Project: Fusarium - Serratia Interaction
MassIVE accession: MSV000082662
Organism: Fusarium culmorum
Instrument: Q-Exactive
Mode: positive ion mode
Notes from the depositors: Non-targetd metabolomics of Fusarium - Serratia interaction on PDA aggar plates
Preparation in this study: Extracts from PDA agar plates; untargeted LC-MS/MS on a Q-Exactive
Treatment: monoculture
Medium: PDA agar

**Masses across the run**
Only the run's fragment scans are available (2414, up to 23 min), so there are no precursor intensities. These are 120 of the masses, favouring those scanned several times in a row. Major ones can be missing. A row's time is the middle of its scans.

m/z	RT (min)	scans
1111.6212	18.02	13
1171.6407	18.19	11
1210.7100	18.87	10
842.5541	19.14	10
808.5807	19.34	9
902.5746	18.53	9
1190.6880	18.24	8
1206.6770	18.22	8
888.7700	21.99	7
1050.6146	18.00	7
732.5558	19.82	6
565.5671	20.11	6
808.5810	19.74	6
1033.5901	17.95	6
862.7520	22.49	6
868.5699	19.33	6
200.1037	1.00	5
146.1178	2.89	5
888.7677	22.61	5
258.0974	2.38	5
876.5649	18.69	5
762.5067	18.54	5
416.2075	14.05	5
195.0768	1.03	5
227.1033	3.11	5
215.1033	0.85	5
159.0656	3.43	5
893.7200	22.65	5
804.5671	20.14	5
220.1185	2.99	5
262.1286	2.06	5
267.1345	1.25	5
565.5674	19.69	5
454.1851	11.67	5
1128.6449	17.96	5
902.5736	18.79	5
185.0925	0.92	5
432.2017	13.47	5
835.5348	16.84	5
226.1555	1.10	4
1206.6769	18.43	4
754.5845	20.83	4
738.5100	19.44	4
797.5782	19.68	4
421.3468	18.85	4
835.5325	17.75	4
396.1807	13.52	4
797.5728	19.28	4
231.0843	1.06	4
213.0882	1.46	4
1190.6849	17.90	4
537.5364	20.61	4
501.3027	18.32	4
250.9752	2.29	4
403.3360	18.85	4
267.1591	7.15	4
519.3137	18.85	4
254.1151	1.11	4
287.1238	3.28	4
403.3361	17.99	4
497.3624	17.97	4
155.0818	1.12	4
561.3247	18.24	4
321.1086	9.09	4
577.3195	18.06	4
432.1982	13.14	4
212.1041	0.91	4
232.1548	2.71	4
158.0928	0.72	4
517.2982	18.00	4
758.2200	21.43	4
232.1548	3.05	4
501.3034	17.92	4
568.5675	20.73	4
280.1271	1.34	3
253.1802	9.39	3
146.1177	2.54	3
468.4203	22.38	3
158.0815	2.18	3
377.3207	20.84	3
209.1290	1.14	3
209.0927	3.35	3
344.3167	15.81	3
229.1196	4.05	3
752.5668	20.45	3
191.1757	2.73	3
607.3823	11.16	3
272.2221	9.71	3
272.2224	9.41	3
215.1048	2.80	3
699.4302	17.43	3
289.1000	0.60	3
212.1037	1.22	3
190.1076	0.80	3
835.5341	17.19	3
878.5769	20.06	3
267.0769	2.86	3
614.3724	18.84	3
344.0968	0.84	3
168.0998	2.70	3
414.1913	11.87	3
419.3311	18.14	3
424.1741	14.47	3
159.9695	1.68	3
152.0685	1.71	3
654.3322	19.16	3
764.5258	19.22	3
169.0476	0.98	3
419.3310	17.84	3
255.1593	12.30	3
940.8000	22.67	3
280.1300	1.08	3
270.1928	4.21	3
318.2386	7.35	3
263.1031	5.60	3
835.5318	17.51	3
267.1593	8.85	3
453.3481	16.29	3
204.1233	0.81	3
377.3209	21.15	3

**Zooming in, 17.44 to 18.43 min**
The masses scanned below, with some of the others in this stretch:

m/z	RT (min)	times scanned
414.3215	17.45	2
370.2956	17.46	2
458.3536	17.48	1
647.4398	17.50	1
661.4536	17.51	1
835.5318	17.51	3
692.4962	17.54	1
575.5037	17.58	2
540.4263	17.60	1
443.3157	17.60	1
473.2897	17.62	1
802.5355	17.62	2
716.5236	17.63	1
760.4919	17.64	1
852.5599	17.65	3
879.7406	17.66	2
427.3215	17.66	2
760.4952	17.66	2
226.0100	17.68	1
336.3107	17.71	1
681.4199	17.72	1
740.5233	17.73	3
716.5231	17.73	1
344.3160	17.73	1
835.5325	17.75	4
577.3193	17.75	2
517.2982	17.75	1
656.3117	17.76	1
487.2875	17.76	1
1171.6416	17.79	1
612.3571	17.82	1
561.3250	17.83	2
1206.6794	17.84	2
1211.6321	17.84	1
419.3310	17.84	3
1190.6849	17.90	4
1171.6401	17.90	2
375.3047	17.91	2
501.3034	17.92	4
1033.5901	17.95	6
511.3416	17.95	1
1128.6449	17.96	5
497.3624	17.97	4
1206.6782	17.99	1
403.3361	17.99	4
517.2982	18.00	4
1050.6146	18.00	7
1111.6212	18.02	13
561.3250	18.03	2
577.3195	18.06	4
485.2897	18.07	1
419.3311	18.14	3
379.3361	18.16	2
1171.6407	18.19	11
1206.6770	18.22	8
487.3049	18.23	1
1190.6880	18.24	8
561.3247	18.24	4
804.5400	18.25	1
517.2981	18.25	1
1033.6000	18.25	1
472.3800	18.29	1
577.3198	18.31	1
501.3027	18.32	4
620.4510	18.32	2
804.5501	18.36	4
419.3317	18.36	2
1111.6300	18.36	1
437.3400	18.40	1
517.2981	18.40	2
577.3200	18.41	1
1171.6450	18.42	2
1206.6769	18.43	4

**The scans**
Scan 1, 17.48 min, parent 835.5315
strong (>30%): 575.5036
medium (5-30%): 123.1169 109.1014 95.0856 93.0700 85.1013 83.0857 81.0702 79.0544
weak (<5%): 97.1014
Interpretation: Ion C43H80O13P+, likely [M+H]+ of C43H79O13P; structure open. (p = 0.99). Likely class: Glycerophospholipids.
Peak formulas, by exact mass: 79.0544 C6H7+; 81.0702 C6H9+; 83.0857 C6H11+; 85.1013 C6H13+; 93.0700 C7H9+; 95.0856 C7H11+; 97.1014 C7H13+; 109.1014 C8H13+; 123.1169 C9H15+; 575.5036 C37H67O4+

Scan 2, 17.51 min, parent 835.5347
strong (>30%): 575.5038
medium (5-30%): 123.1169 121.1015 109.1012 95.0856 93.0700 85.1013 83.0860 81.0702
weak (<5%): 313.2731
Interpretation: Ion C43H80O13P+, likely [M+H]+ of C43H79O13P; structure open. (p = 0.99). Likely class: Glycerophospholipids.
Peak formulas, by exact mass: 81.0702 C6H9+; 83.0860 C6H11+; 85.1013 C6H13+; 93.0700 C7H9+; 95.0856 C7H11+; 109.1012 C8H13+; 121.1015 C9H13+; 123.1169 C9H15+; 313.2731 C19H37O3+; 575.5038 C37H67O4+

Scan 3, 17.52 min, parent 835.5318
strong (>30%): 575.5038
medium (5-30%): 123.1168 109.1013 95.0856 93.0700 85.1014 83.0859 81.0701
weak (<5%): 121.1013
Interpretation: Ion C43H80O13P+, likely [M+H]+ of C43H79O13P; structure open. (p = 0.99). Likely class: Glycerophospholipids.
Peak formulas, by exact mass: 81.0701 C6H9+; 83.0859 C6H11+; 85.1014 C6H13+; 93.0700 C7H9+; 95.0856 C7H11+; 109.1013 C8H13+; 121.1013 C9H13+; 123.1168 C9H15+; 575.5038 C37H67O4+

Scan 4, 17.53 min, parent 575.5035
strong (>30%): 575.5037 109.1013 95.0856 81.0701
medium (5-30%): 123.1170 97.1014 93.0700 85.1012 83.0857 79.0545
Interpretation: Level 4: C37H67O4+.
Peak formulas, by exact mass: 79.0545 C6H7+; 81.0701 C6H9+; 83.0857 C6H11+; 85.1012 C6H13+; 93.0700 C7H9+; 95.0856 C7H11+; 97.1014 C7H13+; 109.1013 C8H13+; 123.1170 C9H15+; 575.5037 precursor

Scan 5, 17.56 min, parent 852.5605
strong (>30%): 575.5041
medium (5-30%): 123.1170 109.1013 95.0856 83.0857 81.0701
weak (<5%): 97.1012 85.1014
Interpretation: PI 34:2, C43H79O13P, [M+NH4]+; phosphatidylinositol by its class-specific fragments. Sum composition; the individual chains are not resolved.
Peak formulas, by exact mass: 81.0701 C6H9+; 83.0857 C6H11+; 85.1014 C6H13+; 95.0856 C7H11+; 97.1012 C7H13+; 109.1013 C8H13+; 123.1170 C9H15+; 575.5041 C37H67O4+

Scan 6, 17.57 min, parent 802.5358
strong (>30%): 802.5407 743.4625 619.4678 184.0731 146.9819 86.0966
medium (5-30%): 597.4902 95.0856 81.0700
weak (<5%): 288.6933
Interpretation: Ion C44H78NNaO8P+, likely [M+Na]+ of C44H78NO8P; structure open. (p = 0.94). Likely class: Glycerophospholipids.
Peak formulas, by exact mass: 81.0700 C6H9+; 86.0966 C5H12N+; 95.0856 C7H11+; 146.9819 C2H5NaO4P+; 597.4902 C39H65O4+; 743.4625 C41H69NaO8P+; 802.5407 precursor

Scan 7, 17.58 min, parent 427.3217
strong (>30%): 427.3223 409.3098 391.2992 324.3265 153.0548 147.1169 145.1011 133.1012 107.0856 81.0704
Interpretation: Composition C28H43O3+; not identified further. (p = 1.00). Likely class: Steroids and steroid derivatives.
Peak formulas, by exact mass: 81.0704 C6H9+; 107.0856 C8H11+; 133.1012 C10H13+; 145.1011 C11H13+; 147.1169 C11H15+; 153.0548 C8H9O3+; 391.2992 C28H39O+; 409.3098 C28H41O2+; 427.3223 precursor

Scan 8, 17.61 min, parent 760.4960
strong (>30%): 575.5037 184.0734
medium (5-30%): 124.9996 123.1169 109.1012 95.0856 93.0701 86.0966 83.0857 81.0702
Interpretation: The ion is best explained as C43H71NO8P+.
Peak formulas, by exact mass: 81.0702 C6H9+; 83.0857 C6H11+; 86.0966 C5H12N+; 93.0701 C7H9+; 95.0856 C7H11+; 109.1012 C8H13+; 123.1169 C9H15+; 124.9996 C2H6O4P+; 184.0734 C5H15NO4P+; 575.5037 C37H67O4+

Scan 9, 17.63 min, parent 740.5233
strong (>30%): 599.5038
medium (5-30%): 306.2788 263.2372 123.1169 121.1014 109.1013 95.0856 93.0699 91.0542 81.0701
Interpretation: [M+H]+ of PE 36:4, C41H74NO8P (rule-based lipid annotation). Sum composition; the individual chains are not resolved.
Peak formulas, by exact mass: 81.0701 C6H9+; 91.0542 C7H7+; 93.0699 C7H9+; 95.0856 C7H11+; 109.1013 C8H13+; 121.1014 C9H13+; 123.1169 C9H15+; 263.2372 C18H31O+; 306.2788 C20H36NO+; 599.5038 C39H67O4+

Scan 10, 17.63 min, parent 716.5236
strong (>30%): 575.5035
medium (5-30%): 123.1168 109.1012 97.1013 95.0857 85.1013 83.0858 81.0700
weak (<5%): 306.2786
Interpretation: Fragments are those of a phosphatidylethanolamine. Mass fits PE 34:2, C39H74NO8P, as [M+H]+.
Peak formulas, by exact mass: 81.0700 C6H9+; 83.0858 C6H11+; 85.1013 C6H13+; 95.0857 C7H11+; 97.1013 C7H13+; 109.1012 C8H13+; 123.1168 C9H15+; 306.2786 C20H36NO+; 575.5035 C37H67O4+

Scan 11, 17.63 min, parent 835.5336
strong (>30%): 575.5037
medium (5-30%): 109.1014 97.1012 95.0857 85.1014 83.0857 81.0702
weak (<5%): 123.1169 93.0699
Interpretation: Ion C43H80O13P+, likely [M+H]+ of C43H79O13P; structure open. (p = 0.99). Likely class: Glycerophospholipids.
Peak formulas, by exact mass: 81.0702 C6H9+; 83.0857 C6H11+; 85.1014 C6H13+; 93.0699 C7H9+; 95.0857 C7H11+; 97.1012 C7H13+; 109.1014 C8H13+; 123.1169 C9H15+; 575.5037 C37H67O4+

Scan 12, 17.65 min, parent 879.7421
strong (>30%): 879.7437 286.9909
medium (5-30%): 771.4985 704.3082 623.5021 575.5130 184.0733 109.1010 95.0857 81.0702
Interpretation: Best ion formula, uncertain: C57H99O6+. This scan alone may not settle the call.

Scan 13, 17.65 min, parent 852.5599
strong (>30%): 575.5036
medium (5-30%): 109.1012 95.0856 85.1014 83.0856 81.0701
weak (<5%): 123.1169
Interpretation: [M+NH4]+ of PI 34:2, C43H79O13P (rule-based lipid annotation).
Peak formulas, by exact mass: 81.0701 C6H9+; 83.0856 C6H11+; 85.1014 C6H13+; 95.0856 C7H11+; 109.1012 C8H13+; 123.1169 C9H15+; 575.5036 C37H67O4+

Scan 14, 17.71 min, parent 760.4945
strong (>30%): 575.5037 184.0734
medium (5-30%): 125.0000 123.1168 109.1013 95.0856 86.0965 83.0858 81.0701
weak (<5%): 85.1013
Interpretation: Precursor ion composition C43H71NO8P+; no structure assigned.
Peak formulas, by exact mass: 81.0701 C6H9+; 83.0858 C6H11+; 85.1013 C6H13+; 86.0965 C5H12N+; 95.0856 C7H11+; 109.1013 C8H13+; 123.1168 C9H15+; 125.0000 C2H6O4P+; 184.0734 C5H15NO4P+; 575.5037 C37H67O4+

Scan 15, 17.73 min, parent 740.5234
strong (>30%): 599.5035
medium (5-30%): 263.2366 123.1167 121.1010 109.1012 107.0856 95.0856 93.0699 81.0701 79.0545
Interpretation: Level 3: PE 36:4 | C41H74NO8P | [M+H]+. Only the total of carbons and double bonds is known.
Peak formulas, by exact mass: 79.0545 C6H7+; 81.0701 C6H9+; 93.0699 C7H9+; 95.0856 C7H11+; 107.0856 C8H11+; 109.1012 C8H13+; 121.1010 C9H13+; 123.1167 C9H15+; 263.2366 C18H31O+; 599.5035 C39H67O4+

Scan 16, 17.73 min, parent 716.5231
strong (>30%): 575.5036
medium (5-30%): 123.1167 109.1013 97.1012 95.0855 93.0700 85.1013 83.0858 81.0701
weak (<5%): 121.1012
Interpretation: Level 3: PE 34:2 | C39H74NO8P | [M+H]+. Only the total of carbons and double bonds is known.
Peak formulas, by exact mass: 81.0701 C6H9+; 83.0858 C6H11+; 85.1013 C6H13+; 93.0700 C7H9+; 95.0855 C7H11+; 97.1012 C7H13+; 109.1013 C8H13+; 121.1012 C9H13+; 123.1167 C9H15+; 575.5036 C37H67O4+

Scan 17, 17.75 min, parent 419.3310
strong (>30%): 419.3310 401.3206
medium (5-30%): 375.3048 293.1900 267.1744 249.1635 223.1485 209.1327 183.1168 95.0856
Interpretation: Composition C30H43O+; not identified further. (p = 0.97).
Peak formulas, by exact mass: 95.0856 C7H11+; 183.1168 C14H15+; 209.1327 C16H17+; 223.1485 C17H19+; 249.1635 C19H21+; 267.1744 C19H23O+; 293.1900 C21H25O+; 375.3048 C28H39+; 401.3206 C30H41+; 419.3310 precursor

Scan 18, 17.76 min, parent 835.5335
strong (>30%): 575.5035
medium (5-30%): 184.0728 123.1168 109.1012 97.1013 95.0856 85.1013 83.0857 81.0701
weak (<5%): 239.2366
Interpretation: Ion C43H80O13P+, likely [M+H]+ of C43H79O13P; structure open. (p = 0.99). Likely class: Glycerophospholipids.
Peak formulas, by exact mass: 81.0701 C6H9+; 83.0857 C6H11+; 85.1013 C6H13+; 95.0856 C7H11+; 97.1013 C7H13+; 109.1012 C8H13+; 123.1168 C9H15+; 239.2366 C16H31O+; 575.5035 C37H67O4+

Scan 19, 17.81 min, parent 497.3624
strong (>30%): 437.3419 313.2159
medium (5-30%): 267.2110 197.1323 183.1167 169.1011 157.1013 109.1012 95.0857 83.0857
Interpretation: Composition C32H49O4+; not identified further. (p = 0.94).
Chance of each structure for C32H50O5 [M+H-H2O]+: Integracide B, C=C(CCC(C)C1CC=C2C3=C(C(O)C(OC(C)=O)C21C)C1(C)CC(O)C(O)C(C)(C)C1CC3)C(C)C, p=0.10; none of these, p=0.90
Peak formulas, by exact mass: 83.0857 C6H11+; 95.0857 C7H11+; 109.1012 C8H13+; 157.1013 C12H13+; 169.1011 C13H13+; 183.1167 C14H15+; 197.1323 C15H17+; 267.2110 C20H27+; 313.2159 C21H29O2+; 437.3419 C30H45O2+

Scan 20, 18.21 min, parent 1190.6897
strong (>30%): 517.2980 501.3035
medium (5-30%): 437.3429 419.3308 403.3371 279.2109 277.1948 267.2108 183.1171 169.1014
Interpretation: Fragments with one fitting formula: 169.1014 C13H13+. No formula scored well. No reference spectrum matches.

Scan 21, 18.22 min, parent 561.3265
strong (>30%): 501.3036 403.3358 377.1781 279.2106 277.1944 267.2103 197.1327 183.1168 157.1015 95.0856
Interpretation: Best ion formula, uncertain: C32H49O6S+. (p = 0.67).
Chance of each structure for C32H50O7S [M+H-H2O]+: C=C(CCC(C)C1CC=C2C3=C(C(O)C(OC(C)=O)C21C)C1(C)CCC(OS(=O)(=O)O)C(C)(C)C1CC3)C(C)C, p=0.11; none of these, p=0.89
Peak formulas, by exact mass: 95.0856 C7H11+; 157.1015 C12H13+; 183.1168 C14H15+; 197.1327 C15H17+; 267.2103 C20H27+; 277.1944 C21H25+; 279.2106 C21H27+; 377.1781 C21H29O4S+; 403.3358 C30H43+; 501.3036 C30H45O4S+

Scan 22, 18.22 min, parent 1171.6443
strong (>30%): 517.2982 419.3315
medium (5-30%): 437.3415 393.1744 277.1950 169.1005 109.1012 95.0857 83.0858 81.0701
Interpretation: Fragments with one fitting formula: 169.1005 C13H13+, 109.1012 C8H13+, 95.0857 C7H11+, 83.0858 C6H11+, 81.0701 C6H9+. No formula scored well. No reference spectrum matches.

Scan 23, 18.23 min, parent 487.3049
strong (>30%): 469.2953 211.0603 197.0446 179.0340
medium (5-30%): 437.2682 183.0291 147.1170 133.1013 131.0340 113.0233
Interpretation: Ion C29H43O6+, likely [M+H]+ of C29H42O6; structure open. (p = 0.88).
Chance of each structure for C29H42O6 [M+H]+: C=C1CCC2C(C)(CCC=C(C)C)C(O)CCC2(C)C1Cc1c(OC)oc(C)c(C(=O)OC)c1=O, p=0.47; none of these, p=0.53
Peak formulas, by exact mass: 113.0233 C5H5O3+; 131.0340 C5H7O4+; 133.1013 C10H13+; 147.1170 C11H15+; 179.0340 C9H7O4+; 183.0291 C8H7O5+; 197.0446 C9H9O5+; 211.0603 C10H11O5+; 437.2682 C28H37O4+; 469.2953 C29H41O5+

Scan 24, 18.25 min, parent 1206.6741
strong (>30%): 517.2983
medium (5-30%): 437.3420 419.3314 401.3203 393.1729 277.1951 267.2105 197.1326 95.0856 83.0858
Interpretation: Best ion formula, uncertain: C64H104NO16S2+. This ion alone may not settle the call. (p = 0.70).
Peak formulas, by exact mass: 83.0858 C6H11+; 95.0856 C7H11+; 197.1326 C15H17+; 267.2105 C20H27+; 277.1951 C21H25+; 401.3203 C30H41+; 419.3314 C30H43O+; 437.3420 C30H45O2+

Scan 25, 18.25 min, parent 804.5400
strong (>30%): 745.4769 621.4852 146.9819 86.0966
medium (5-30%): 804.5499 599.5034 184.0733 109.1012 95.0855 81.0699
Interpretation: Fragments with one fitting formula: 109.1012 C8H13+, 95.0855 C7H11+, 86.0966 C5H12N+, 81.0699 C6H9+. No formula scored well. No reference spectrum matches.

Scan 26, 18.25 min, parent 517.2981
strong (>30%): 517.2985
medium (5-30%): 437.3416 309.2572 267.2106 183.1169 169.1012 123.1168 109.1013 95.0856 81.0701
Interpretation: Precursor loses SO3 to 437.3416. Candidate ion formulas, none certain: C30H45O5S+, score 0.67. Assuming C30H45O5S+: fragments: 437.3416 C30H45O2+, 309.2572 C23H33+, 267.2106 C20H27+, 183.1169 C14H15+, 169.1012 C13H13+, 123.1168 C9H15+, 109.1013 C8H13+, 95.0856 C7H11+, 81.0701 C6H9+. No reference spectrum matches.

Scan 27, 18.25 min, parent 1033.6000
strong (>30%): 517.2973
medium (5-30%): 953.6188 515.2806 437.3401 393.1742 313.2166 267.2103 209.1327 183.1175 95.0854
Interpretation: Fragments with one fitting formula: 95.0854 C7H11+. No formula scored well. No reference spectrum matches.

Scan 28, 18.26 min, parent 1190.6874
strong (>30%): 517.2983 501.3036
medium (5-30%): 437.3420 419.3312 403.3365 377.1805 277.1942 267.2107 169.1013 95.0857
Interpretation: Fragments with one fitting formula: 169.1013 C13H13+, 95.0857 C7H11+. No formula scored well. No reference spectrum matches.

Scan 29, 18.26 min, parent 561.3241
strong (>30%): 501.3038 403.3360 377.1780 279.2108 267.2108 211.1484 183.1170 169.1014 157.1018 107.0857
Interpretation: Best ion formula, uncertain: C32H49O6S+. (p = 0.67).
Chance of each structure for C32H50O7S [M+H-H2O]+: C=C(CCC(C)C1CC=C2C3=C(C(O)C(OC(C)=O)C21C)C1(C)CCC(OS(=O)(=O)O)C(C)(C)C1CC3)C(C)C, p=0.11; none of these, p=0.89
Peak formulas, by exact mass: 107.0857 C8H11+; 157.1018 C12H13+; 169.1014 C13H13+; 183.1170 C14H15+; 211.1484 C16H19+; 267.2108 C20H27+; 279.2108 C21H27+; 377.1780 C21H29O4S+; 403.3360 C30H43+; 501.3038 C30H45O4S+

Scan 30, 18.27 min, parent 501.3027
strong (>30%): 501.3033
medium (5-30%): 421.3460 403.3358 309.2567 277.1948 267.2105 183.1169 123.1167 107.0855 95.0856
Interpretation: Precursor loses SO3 to 421.3460. Fragments with one fitting formula: 123.1167 C9H15+, 107.0855 C8H11+, 95.0856 C7H11+. Candidate ion formulas, none certain: C30H45O4S+, score 0.09. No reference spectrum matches.

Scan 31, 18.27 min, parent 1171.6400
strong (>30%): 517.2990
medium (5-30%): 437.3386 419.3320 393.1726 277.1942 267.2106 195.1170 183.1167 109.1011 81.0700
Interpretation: Fragments with one fitting formula: 109.1011 C8H13+, 81.0700 C6H9+. No formula scored well. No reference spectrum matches.

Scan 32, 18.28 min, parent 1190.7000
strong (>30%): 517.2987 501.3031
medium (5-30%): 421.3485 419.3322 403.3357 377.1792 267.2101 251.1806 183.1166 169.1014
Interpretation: Fragments with one fitting formula: 169.1014 C13H13+. No formula scored well. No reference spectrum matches.

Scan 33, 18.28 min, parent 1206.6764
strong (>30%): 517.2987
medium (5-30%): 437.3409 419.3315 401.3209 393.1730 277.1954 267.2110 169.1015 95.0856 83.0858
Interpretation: Best ion formula, uncertain: C64H104NO16S2+. This ion alone may not settle the call. (p = 0.70).
Peak formulas, by exact mass: 83.0858 C6H11+; 95.0856 C7H11+; 169.1015 C13H13+; 267.2110 C20H27+; 277.1954 C21H25+; 393.1730 C21H29O5S+; 401.3209 C30H41+; 419.3315 C30H43O+; 437.3409 C30H45O2+

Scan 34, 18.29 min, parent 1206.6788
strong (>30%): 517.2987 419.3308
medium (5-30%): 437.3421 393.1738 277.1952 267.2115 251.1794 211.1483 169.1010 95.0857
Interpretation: Best ion formula, uncertain: C64H104NO16S2+. This ion alone may not settle the call. (p = 0.71).
Peak formulas, by exact mass: 95.0857 C7H11+; 169.1010 C13H13+; 211.1483 C16H19+; 251.1794 C19H23+; 267.2115 C20H27+; 277.1952 C21H25+; 393.1738 C21H29O5S+; 419.3308 C30H43O+; 437.3421 C30H45O2+

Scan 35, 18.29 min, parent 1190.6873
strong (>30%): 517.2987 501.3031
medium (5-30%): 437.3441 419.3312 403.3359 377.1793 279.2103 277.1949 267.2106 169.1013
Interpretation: Fragments with one fitting formula: 169.1013 C13H13+. No formula scored well. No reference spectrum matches.

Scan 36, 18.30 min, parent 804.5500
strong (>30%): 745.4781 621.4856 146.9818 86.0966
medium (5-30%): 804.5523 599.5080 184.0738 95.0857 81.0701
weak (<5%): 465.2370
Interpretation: A weak lead: PC 36:4, C44H80NO8P, [M+Na]+. (p = 0.59).
Peak formulas, by exact mass: 81.0701 C6H9+; 86.0966 C5H12N+; 95.0857 C7H11+; 146.9818 C2H5NaO4P+; 465.2370 C23H39NaO6P+; 599.5080 C42H65NO+•; 745.4781 C41H71NaO8P+; 804.5523 precursor

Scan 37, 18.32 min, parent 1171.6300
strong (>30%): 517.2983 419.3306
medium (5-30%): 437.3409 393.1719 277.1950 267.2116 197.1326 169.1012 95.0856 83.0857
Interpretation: Fragments with one fitting formula: 169.1012 C13H13+, 95.0856 C7H11+, 83.0857 C6H11+. No formula scored well. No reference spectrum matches.

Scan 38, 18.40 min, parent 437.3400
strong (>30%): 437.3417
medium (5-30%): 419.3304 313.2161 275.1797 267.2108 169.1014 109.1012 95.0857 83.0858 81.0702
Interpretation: Composition C30H45O2+; not identified further. This scan alone may not settle the call. (p = 0.95).
Peak formulas, by exact mass: 81.0702 C6H9+; 83.0858 C6H11+; 95.0857 C7H11+; 109.1012 C8H13+; 169.1014 C13H13+; 267.2108 C20H27+; 313.2161 C21H29O2+; 419.3304 C30H43O+; 437.3417 precursor

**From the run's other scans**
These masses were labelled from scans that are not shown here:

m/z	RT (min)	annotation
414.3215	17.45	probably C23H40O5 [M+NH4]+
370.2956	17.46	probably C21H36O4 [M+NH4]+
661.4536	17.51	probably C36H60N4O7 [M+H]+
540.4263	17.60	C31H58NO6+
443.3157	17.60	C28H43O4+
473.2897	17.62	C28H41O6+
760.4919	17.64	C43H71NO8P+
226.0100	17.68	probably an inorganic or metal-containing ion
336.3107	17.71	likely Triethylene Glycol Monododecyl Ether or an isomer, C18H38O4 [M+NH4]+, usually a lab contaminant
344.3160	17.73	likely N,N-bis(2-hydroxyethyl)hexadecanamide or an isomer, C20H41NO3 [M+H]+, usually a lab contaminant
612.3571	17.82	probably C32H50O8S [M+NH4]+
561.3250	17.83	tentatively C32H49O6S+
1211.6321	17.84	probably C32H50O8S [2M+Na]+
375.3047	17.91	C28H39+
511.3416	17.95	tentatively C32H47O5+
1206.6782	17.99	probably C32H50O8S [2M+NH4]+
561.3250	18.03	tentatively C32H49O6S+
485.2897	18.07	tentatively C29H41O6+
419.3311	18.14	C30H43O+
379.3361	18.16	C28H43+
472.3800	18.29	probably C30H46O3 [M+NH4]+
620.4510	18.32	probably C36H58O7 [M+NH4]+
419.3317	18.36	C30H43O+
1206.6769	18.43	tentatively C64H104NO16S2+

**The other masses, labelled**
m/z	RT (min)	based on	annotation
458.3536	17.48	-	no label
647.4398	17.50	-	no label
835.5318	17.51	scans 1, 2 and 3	probably C43H79O13P [M+H]+
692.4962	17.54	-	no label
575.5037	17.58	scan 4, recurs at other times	C37H67O4+ (perhaps background, or a peak's tail)
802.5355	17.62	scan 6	probably C44H78NO8P [M+Na]+
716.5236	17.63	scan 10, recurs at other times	PE 34:2, C39H74NO8P [M+H]+ (perhaps background, or a peak's tail)
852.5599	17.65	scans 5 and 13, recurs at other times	PI 34:2, C43H79O13P [M+NH4]+ (perhaps background, or a peak's tail)
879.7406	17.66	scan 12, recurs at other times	tentatively C57H99O6+ (perhaps background, or a peak's tail)
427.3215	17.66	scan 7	C28H43O3+
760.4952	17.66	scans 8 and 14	C43H71NO8P+
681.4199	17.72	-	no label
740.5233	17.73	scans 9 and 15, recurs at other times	PE 36:4, C41H74NO8P [M+H]+ (perhaps background, or a peak's tail)
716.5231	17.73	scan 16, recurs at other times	PE 34:2, C39H74NO8P [M+H]+ (perhaps background, or a peak's tail)
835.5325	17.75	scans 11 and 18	probably C43H79O13P [M+H]+
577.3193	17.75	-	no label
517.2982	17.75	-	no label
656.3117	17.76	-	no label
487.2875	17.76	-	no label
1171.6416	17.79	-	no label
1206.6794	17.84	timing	probably [2M+NH4]+ of the molecule that gives 612.3571 (C32H50O8S)
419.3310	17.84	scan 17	C30H43O+
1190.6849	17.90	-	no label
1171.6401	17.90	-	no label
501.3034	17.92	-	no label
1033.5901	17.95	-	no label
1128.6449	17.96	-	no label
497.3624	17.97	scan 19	C32H49O4+
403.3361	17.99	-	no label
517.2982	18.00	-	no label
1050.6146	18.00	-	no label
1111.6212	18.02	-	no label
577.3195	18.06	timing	probably [M+H-H2O]+ of the molecule that gives 1206.6782 (C32H50O8S)
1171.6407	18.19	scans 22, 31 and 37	no label
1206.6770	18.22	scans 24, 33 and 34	tentatively C64H104NO16S2+
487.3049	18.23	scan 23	probably C29H42O6 [M+H]+
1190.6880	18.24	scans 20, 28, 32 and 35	no label
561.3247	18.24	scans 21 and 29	tentatively C32H49O6S+
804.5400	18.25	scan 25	no label
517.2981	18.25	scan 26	no label
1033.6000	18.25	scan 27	no label
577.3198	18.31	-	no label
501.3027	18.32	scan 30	no label
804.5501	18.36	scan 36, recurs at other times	tentatively PC 36:4, C44H80NO8P [M+Na]+ (perhaps background, or a peak's tail)
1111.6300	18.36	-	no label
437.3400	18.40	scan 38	probably C30H45O2+
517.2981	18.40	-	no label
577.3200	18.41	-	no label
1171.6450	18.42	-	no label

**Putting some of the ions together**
- At 17.82 min, 2 masses probably come from one molecule, C32H50O8S: 612.3571 [M+NH4]+ and 1206.6794 [2M+NH4]+.
- At 17.99 min, 2 masses probably come from one molecule, C32H50O8S: 1206.6782 [2M+NH4]+ and 577.3195 [M+H-H2O]+.